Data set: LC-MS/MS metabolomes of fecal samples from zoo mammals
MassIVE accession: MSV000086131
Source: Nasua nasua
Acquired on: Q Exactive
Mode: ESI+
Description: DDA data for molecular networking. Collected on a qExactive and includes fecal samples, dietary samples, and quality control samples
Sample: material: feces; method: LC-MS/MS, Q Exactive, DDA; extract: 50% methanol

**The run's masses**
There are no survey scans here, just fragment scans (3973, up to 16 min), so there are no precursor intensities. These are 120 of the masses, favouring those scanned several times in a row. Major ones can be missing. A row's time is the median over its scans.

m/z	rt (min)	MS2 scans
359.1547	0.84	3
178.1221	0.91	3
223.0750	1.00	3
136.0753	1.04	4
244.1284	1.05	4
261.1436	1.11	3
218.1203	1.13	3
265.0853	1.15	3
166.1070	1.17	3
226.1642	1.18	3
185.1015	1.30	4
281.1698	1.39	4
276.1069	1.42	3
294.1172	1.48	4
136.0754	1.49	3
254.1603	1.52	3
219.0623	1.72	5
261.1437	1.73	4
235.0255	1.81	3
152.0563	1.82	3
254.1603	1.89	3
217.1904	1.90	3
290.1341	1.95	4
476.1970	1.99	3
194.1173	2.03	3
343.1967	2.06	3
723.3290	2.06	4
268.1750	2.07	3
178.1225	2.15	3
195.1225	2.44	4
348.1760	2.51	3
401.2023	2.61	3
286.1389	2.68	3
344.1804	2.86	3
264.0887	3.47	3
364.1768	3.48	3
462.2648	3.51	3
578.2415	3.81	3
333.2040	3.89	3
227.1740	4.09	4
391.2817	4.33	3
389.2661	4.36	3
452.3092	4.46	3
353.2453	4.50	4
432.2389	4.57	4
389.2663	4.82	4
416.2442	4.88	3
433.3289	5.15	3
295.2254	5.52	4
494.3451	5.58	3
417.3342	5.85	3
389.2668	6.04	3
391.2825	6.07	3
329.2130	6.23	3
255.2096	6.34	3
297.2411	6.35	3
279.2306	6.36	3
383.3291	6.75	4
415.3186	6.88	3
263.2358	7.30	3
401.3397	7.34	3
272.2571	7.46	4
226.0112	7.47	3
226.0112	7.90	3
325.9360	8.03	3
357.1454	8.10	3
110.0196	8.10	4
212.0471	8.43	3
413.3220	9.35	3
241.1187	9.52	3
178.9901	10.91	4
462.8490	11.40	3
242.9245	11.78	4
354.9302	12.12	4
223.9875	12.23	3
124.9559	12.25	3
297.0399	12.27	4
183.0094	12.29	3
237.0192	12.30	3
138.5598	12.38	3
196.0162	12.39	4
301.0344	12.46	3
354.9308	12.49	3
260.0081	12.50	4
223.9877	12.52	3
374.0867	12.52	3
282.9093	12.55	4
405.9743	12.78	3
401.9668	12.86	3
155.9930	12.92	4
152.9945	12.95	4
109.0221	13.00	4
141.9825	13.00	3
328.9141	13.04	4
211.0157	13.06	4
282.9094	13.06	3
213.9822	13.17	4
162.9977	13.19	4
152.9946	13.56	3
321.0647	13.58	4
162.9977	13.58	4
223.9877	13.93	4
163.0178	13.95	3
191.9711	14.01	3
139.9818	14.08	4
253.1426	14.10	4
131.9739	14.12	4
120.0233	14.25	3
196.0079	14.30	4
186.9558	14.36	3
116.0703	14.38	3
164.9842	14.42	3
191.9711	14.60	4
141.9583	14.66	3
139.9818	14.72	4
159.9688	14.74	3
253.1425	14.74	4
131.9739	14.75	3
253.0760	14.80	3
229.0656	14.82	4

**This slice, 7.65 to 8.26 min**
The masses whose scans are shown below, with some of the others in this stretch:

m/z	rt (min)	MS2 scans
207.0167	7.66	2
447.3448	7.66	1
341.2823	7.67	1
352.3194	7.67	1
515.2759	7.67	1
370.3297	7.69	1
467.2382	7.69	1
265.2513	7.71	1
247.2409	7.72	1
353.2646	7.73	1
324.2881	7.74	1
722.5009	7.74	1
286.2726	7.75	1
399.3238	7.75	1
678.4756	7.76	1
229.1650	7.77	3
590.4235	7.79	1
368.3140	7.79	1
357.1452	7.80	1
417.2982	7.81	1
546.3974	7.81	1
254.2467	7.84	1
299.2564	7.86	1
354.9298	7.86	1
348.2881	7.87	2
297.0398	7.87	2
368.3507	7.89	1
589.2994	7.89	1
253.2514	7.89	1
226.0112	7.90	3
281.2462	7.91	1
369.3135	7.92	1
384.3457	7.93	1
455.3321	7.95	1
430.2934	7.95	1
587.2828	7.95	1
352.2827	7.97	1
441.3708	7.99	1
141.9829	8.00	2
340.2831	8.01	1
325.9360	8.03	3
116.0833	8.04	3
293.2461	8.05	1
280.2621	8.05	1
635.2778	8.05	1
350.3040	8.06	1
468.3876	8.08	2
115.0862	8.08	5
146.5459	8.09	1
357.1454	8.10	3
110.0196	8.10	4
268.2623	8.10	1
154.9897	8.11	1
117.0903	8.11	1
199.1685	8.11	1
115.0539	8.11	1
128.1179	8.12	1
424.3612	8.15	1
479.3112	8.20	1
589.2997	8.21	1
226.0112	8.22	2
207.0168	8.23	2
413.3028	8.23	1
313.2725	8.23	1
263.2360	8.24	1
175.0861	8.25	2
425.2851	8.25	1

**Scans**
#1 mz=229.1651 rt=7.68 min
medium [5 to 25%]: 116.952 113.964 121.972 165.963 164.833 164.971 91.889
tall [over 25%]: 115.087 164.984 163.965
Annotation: The ion is C10H21N4O2+. Confidence 0.99.
Assigned peaks: 115.087 = C5H11N2O+ (C5H10N2O lost)

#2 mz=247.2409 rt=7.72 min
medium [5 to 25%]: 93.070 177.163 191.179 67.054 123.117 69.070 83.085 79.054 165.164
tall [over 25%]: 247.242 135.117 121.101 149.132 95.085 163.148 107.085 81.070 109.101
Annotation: The ion is C18H31+. Confidence 1.00.
Assigned peaks: 247.242 = C18H31+ precursor | 191.179 = C14H23+ (C4H8 lost) | 177.163 = C13H21+ (C5H10 lost) | 165.164 = C12H21+ (C6H10 lost) | 163.148 = C12H19+ (C6H12 lost) | 149.132 = C11H17+ (C7H14 lost) | 135.117 = C10H15+ (C8H16 lost) | 123.117 = C9H15+ (C9H16 lost) | 121.101 = C9H13+ (C9H18 lost) | 109.101 = C8H13+ (C10H18 lost) | 107.085 = C8H11+ (C10H20 lost) | 95.085 = C7H11+ (C11H20 lost) | 93.070 = C7H9+ (C11H22 lost) | 83.085 = C6H11+ (C12H20 lost) | 81.070 = C6H9+ (C12H22 lost) | 79.054 = C6H7+ (C12H24 lost) | 69.070 = C5H9+ (C13H22 lost) | 67.054 = C5H7+ (C13H24 lost)

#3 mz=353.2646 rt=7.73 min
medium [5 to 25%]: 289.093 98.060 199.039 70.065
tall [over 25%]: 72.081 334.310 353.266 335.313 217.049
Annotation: Low-mass fragments fit 98.060 C5H8NO+, 72.081 C4H10N+, 70.065 C4H8N+. No confident formula. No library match.

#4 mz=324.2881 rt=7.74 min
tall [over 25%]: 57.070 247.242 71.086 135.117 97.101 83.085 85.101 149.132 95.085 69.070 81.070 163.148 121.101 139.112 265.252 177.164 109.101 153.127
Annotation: Level 3: related to FA 18:1 amide, with +C2H2O (+42.0106 Da). Likely C20H37NO2, observed as [M+H]+. Most simply an acetyl group added, position undetermined. Treat the relationship as a lead only.
Assigned peaks: 265.252 = C18H33O+ (C2H5NO lost) | 247.242 = C18H31+ (C2H7NO2 lost) | 177.164 = C13H21+ (C7H17NO2 lost) | 163.148 = C12H19+ (C8H19NO2 lost) | 153.127 = C10H17O+ (C10H21NO lost) | 149.132 = C11H17+ (C9H21NO2 lost) | 139.112 = C9H15O+ (C11H23NO lost) | 135.117 = C10H15+ (C10H23NO2 lost) | 121.101 = C9H13+ | 109.101 = C8H13+ | 97.101 = C7H13+ | 95.085 = C7H11+ | 85.101 = C6H13+ | 83.085 = C6H11+ | 81.070 = C6H9+ | 71.086 = C5H11+ | 69.070 = C5H9+ | 57.070 = C4H9+

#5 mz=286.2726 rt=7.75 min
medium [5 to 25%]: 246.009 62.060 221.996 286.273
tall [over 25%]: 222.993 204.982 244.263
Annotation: Ion formula probably C17H36NO2+. Some main peaks are unassigned, so the spectrum may be mixed.

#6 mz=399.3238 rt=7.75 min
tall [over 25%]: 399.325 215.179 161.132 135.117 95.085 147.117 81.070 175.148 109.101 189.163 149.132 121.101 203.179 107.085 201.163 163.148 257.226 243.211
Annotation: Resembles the [M+H-2H2O]+ spectrum of ChenoDeoxyCholic acid (CC(CCC(=O)O)C1CCC2C3C(O)CC4CC(O)CCC4(C)C3CCC12C, m/z 357.2788); the precursor differs by +C3H6. That gives C27H43O2+.
Assigned peaks: 399.325 = C27H43O2+ precursor | 257.226 = C19H29+ (C8H14O2 lost) | 243.211 = C18H27+ (C9H16O2 lost) | 215.179 = C16H23+ (C11H20O2 lost) | 203.179 = C15H23+ (C12H20O2 lost) | 201.163 = C15H21+ (C12H22O2 lost) | 189.163 = C14H21+ | 175.148 = C13H19+ | 163.148 = C12H19+ | 161.132 = C12H17+ | 149.132 = C11H17+ | 147.117 = C11H15+ | 135.117 = C10H15+ | 121.101 = C9H13+ | 109.101 = C8H13+ | 107.085 = C8H11+ | 95.085 = C7H11+ | 81.070 = C6H9+

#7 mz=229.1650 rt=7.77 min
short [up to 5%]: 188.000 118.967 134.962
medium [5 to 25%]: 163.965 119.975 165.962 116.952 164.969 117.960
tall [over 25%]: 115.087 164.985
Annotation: The ion is C10H21N4O2+. Confidence 0.99.
Assigned peaks: 115.087 = C5H11N2O+ (C5H10N2O lost)

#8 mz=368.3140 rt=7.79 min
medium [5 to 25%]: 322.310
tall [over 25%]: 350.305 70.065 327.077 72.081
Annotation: The ion is C22H42NO3+. Confidence 0.95.
Assigned peaks: 350.305 = C22H40NO2+ (H2O lost) | 322.310 = C21H40NO+ (CH2O2 lost) | 72.081 = C4H10N+ | 70.065 = C4H8N+
Possible structures for C22H41NO3 [M+H]+ (probability): 18-oxo-18-pyrrolidin-1-yloctadecanoic acid, O=C(O)CCCCCCCCCCCCCCCCC(=O)N1CCCC1 (in silico) (0.07) | something else (0.93)

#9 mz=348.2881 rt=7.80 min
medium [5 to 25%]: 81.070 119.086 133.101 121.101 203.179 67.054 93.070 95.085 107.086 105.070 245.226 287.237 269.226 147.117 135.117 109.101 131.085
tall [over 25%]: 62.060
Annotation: [M+H]+ of NAE 20:4, C22H37NO2 (rule-based lipid annotation). The chain is known only by its carbons and double bonds.
Assigned peaks: 287.237 = C20H31O+ (C2H7NO lost) | 269.226 = C20H29+ | 245.226 = C18H29+ (C4H9NO2 lost) | 203.179 = C15H23+ (C7H15NO2 lost) | 147.117 = C11H15+ | 135.117 = C10H15+ | 133.101 = C10H13+ | 131.085 = C10H11+ | 121.101 = C9H13+ | 119.086 = C9H11+ | 109.101 = C8H13+ | 107.086 = C8H11+ | 105.070 = C8H9+ | 95.085 = C7H11+ | 93.070 = C7H9+ | 81.070 = C6H9+ | 67.054 = C5H7+ | 62.060 = C2H8NO+

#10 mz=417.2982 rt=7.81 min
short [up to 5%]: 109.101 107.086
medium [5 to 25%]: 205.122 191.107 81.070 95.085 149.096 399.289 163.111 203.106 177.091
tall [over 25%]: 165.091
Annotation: The ion is C26H41O4+. Confidence 1.00. Class: Prenol lipids.
Assigned peaks: 399.289 = C26H39O3+ (H2O lost) | 205.122 = C13H17O2+ | 203.106 = C13H15O2+ | 191.107 = C12H15O2+ | 177.091 = C11H13O2+ | 165.091 = C10H13O2+ | 163.111 = C11H15O+ | 149.096 = C10H13O+ | 109.101 = C8H13+ | 107.086 = C8H11+ | 95.085 = C7H11+ | 81.070 = C6H9+

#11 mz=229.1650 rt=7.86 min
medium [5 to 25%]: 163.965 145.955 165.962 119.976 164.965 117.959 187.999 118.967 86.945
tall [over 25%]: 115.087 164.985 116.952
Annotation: The ion is C10H21N4O2+. Confidence 0.99.
Assigned peaks: 115.087 = C5H11N2O+ (C5H10N2O lost)

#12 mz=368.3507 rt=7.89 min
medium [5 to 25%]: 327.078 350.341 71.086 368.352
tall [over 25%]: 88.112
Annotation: Ion C23H46NO2+, likely [M+H]+ of C23H45NO2; structure open. Confidence 0.92.
Assigned peaks: 368.352 = C23H46NO2+ precursor | 350.341 = C23H44NO+ (H2O lost) | 88.112 = C5H14N+ | 71.086 = C5H11+

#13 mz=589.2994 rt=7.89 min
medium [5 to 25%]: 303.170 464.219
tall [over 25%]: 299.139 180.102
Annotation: Ion C33H41N4O6+, likely [M+H]+ of C33H40N4O6; structure open. Confidence 0.98. Class: Tetrapyrroles and derivatives.
Assigned peaks: 303.170 = C17H23N2O3+ | 299.139 = C17H19N2O3+ | 180.102 = C10H14NO2+

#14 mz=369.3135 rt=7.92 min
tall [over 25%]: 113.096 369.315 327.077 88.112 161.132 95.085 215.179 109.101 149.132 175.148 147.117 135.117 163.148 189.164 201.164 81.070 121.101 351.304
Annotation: The ion is C26H41O+. Confidence 0.98. Class: Steroids and steroid derivatives.
Assigned peaks: 369.315 = C26H41O+ precursor | 351.304 = C26H39+ (H2O lost) | 215.179 = C16H23+ (C10H18O lost) | 201.164 = C15H21+ (C11H20O lost) | 189.164 = C14H21+ (C12H20O lost) | 175.148 = C13H19+ (C13H22O lost) | 163.148 = C12H19+ | 161.132 = C12H17+ | 149.132 = C11H17+ | 147.117 = C11H15+ | 135.117 = C10H15+ | 121.101 = C9H13+ | 113.096 = C7H13O+ | 109.101 = C8H13+ | 95.085 = C7H11+ | 81.070 = C6H9+

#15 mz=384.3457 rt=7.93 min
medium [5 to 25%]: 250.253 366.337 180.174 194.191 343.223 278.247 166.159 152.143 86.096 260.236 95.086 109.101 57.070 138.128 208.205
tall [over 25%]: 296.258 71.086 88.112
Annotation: Ion C23H46NO3+, likely [M+H]+ of C23H45NO3; structure open. Confidence 0.92. Class: Fatty Acyls.
Assigned peaks: 366.337 = C23H44NO2+ (H2O lost) | 296.258 = C18H34NO2+ (C5H12O lost) | 250.253 = C17H32N+ (C6H14O3 lost) | 208.205 = C14H26N+ (C9H20O3 lost) | 194.191 = C13H24N+ (C10H22O3 lost) | 180.174 = C12H22N+ | 166.159 = C11H20N+ | 152.143 = C10H18N+ | 138.128 = C9H16N+ | 109.101 = C8H13+ | 95.086 = C7H11+ | 88.112 = C5H14N+ | 86.096 = C5H12N+ | 71.086 = C5H11+ | 57.070 = C4H9+

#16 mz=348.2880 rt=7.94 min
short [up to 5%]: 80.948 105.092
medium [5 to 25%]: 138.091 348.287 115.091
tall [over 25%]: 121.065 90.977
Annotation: The ion is C22H38NO2+. Confidence 1.00. Class: Phenols.
Assigned peaks: 348.287 = C22H38NO2+ precursor | 138.091 = C8H12NO+ | 121.065 = C8H9O+ | 105.092 = C5H13O2+

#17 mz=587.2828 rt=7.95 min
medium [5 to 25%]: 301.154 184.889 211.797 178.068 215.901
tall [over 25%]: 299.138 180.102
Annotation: The ion is C33H39N4O6+. Confidence 0.99. Class: Tetrapyrroles and derivatives.
Assigned peaks: 301.154 = C17H21N2O3+ | 299.138 = C17H19N2O3+ | 180.102 = C10H14NO2+

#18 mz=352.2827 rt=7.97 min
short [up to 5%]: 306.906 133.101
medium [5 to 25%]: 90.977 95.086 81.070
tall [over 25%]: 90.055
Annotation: Tentative: FA 18:2 amide of alanine (C21H37NO3, [M+H]+). Double-bond position and branching are not determined. Compound class: N-acyl amide.
Assigned peaks: 133.101 = C10H13+ | 95.086 = C7H11+ | 90.055 = C3H8NO2+ | 81.070 = C6H9+

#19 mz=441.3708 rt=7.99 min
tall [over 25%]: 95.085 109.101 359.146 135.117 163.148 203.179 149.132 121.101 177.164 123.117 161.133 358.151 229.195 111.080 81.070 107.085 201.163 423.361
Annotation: The ion is C30H49O2+. Confidence 1.00. Class: Prenol lipids.
Assigned peaks: 423.361 = C30H47O+ (H2O lost) | 229.195 = C17H25+ | 203.179 = C15H23+ | 201.163 = C15H21+ | 177.164 = C13H21+ | 163.148 = C12H19+ | 161.133 = C12H17+ | 149.132 = C11H17+ | 135.117 = C10H15+ | 123.117 = C9H15+ | 121.101 = C9H13+ | 111.080 = C7H11O+ | 109.101 = C8H13+ | 107.085 = C8H11+ | 95.085 = C7H11+ | 81.070 = C6H9+

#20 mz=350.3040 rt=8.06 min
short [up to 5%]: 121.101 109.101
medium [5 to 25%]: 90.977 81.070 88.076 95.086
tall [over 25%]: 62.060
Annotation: C22H39NO2, seen as [M+H]+: NAE 20:3. The chain is known only by its carbons and double bonds. Belongs to N-acylethanolamine.
Assigned peaks: 121.101 = C9H13+ | 109.101 = C8H13+ | 95.086 = C7H11+ | 81.070 = C6H9+ | 62.060 = C2H8NO+

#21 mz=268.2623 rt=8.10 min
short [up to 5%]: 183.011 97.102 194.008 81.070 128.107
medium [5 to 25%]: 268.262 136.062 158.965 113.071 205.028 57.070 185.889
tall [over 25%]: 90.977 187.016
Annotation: The ion is C17H34NO+. This scan alone may not settle the call. Some main peaks are unassigned, so the spectrum may be mixed.

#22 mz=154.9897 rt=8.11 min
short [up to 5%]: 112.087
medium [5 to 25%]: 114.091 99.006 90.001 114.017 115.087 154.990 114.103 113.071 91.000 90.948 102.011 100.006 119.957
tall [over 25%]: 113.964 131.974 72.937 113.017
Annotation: Probably not a sample metabolite as such: iron adduct ion, FeC4H7N2O+. Confidence 0.91.

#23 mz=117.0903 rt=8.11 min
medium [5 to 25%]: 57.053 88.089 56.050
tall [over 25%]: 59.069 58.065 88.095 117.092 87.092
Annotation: Ion formula probably C6H13O2+. Possibly formed in the source.

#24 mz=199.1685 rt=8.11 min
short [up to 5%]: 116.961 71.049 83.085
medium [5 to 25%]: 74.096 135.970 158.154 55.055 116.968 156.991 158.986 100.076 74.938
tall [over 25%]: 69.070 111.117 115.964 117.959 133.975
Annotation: The ion is C12H23O2+. Some main peaks are unassigned, so the spectrum may be mixed.

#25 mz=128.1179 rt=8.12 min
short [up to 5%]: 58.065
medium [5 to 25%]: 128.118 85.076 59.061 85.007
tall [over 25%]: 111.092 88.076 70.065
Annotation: The ion is C6H14N3+. Confidence 1.00.
Assigned peaks: 128.118 = C6H14N3+ precursor | 111.092 = C6H11N2+ (NH3 lost) | 85.076 = C4H9N2+ (C2H5N lost) | 70.065 = C4H8N+ (C2H6N2 lost) | 59.061 = C2H7N2+ (C4H7N lost) | 58.065 = C3H8N+ (C3H6N2 lost)
Possible structures for C6H13N3 [M+H]+ (probability): 2-(2-methyl-4,5-dihydroimidazol-1-yl)ethanamine, CC1=NCCN1CCN (0.23) | (2-methyl-1,4,5,6-tetrahydropyrimidin-6-yl)methanamine, CC1=NCCC(CN)N1 (0.12) | something else (0.65)

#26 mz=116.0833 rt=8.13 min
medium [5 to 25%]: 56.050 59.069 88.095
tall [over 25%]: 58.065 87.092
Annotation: Low-mass fragments fit 58.065 C3H8N+, 56.050 C3H6N+. No confident formula. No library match.

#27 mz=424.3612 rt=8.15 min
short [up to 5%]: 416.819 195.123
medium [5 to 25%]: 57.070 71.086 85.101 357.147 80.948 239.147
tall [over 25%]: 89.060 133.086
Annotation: Tentatively Laureth-5, CCCCCCCCCCCCOCCOCCOCCOCCOCCO or a related isomer (C22H46O6, [M+NH4]+). Confidence 0.67. Class: Organooxygen compounds.
Assigned peaks: 195.123 = C8H19O5+ | 85.101 = C6H13+ | 71.086 = C5H11+ | 57.070 = C4H9+

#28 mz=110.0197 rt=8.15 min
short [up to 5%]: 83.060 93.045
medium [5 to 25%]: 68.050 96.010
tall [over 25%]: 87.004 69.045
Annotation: Reads as inorganic or metal-containing ion. This scan alone may not settle the call. Confidence 0.90.

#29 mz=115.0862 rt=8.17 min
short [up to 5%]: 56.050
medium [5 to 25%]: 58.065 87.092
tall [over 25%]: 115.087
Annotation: [M+H]+ of C5H10N2O; best candidate, uncertain: 1,3-Dimethyl-2-imidazolidinone, CN1CCN(C)C1=O. Confidence 0.68.
Assigned peaks: 115.087 = C5H11N2O+ precursor | 87.092 = C4H11N2+ (CO lost) | 58.065 = C3H8N+ (C2H3NO lost) | 56.050 = C3H6N+ (C2H5NO lost)
Possible structures for C5H10N2O [M+H]+ (probability): 1,3-Dimethyl-2-imidazolidinone, CN1CCN(C)C1=O (0.68) | 1-methylpiperazin-2-one, CN1CCNCC1=O (0.07) | something else (0.25)

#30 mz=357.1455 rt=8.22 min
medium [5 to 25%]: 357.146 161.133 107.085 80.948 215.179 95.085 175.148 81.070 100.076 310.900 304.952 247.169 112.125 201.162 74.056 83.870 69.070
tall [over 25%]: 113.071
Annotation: Low-mass fragments fit 161.133 C12H17+, 113.071 C5H9N2O+, 107.085 C8H11+, 100.076 C5H10NO+, 95.085 C7H11+, 81.070 C6H9+, 69.070 C5H9+. Ranked ion formulas (unconfirmed): C19H22ClN4O+ 0.29. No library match.

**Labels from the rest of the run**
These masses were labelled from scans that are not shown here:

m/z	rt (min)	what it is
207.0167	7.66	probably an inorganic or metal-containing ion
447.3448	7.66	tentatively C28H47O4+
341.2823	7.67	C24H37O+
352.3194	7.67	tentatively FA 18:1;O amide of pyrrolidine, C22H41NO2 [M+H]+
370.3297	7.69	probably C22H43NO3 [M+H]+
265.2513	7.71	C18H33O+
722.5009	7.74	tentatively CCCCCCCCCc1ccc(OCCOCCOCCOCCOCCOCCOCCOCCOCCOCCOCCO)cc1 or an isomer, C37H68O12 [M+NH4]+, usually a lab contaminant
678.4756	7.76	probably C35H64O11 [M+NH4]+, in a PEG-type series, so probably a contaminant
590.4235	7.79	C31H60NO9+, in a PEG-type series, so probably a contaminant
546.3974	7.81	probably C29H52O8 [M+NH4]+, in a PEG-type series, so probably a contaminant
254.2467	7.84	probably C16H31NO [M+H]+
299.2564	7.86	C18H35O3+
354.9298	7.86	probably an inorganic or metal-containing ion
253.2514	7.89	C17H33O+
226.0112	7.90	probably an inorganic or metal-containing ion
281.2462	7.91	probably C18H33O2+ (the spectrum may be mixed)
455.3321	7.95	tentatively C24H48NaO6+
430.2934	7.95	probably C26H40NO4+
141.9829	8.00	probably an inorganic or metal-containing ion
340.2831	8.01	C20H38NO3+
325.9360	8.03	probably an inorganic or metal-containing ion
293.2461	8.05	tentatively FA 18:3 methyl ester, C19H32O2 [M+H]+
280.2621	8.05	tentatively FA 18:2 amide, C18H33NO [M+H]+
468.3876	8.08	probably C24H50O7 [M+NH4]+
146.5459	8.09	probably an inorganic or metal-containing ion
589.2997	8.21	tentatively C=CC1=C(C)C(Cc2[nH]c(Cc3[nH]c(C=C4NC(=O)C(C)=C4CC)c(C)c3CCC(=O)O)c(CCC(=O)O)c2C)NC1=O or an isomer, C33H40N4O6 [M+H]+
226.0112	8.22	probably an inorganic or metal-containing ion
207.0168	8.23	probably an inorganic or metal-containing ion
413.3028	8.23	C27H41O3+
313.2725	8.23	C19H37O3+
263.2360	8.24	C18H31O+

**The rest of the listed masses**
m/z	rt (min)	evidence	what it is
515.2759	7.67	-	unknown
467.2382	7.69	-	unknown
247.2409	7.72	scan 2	C18H31+
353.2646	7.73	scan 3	unknown
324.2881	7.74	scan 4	probably C20H37NO2 [M+H]+
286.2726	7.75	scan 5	tentatively C17H36NO2+ (the spectrum may be mixed)
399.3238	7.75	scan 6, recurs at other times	C27H43O2+ (perhaps background, or a peak's tail)
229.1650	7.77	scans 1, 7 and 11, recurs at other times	C10H21N4O2+ (perhaps background, or a peak's tail)
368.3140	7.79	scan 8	C22H42NO3+
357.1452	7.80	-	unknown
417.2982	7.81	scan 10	C26H41O4+
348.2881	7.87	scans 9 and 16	NAE 20:4, C22H37NO2 [M+H]+
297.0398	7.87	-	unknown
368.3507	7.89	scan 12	probably C23H45NO2 [M+H]+
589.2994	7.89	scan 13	probably C33H40N4O6 [M+H]+
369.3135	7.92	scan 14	C26H41O+
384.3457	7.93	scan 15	probably C23H45NO3 [M+H]+
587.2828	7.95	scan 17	C33H39N4O6+
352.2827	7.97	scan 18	tentatively FA 18:2 amide of alanine or an isomer, C21H37NO3 [M+H]+
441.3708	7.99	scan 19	C30H49O2+
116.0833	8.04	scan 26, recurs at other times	unknown (perhaps background, or a peak's tail)
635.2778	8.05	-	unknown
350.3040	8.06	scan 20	putatively NAE 20:3, C22H39NO2 [M+H]+
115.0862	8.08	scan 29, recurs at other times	tentatively 1,3-Dimethyl-2-imidazolidinone, C5H10N2O [M+H]+ (perhaps background, or a peak's tail)
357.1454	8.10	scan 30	unknown
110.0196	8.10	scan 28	probably an inorganic or metal-containing ion
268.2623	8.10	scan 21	probably C17H34NO+ (the spectrum may be mixed)
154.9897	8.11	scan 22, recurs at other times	probably an iron adduct ion (perhaps background, or a peak's tail)
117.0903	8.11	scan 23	tentatively C6H13O2+
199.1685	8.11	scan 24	probably C12H23O2+ (the spectrum may be mixed)
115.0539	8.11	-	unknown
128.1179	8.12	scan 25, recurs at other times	C6H14N3+ (perhaps background, or a peak's tail)
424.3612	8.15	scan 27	tentatively Laureth-5 or an isomer, C22H46O6 [M+NH4]+, usually a lab contaminant
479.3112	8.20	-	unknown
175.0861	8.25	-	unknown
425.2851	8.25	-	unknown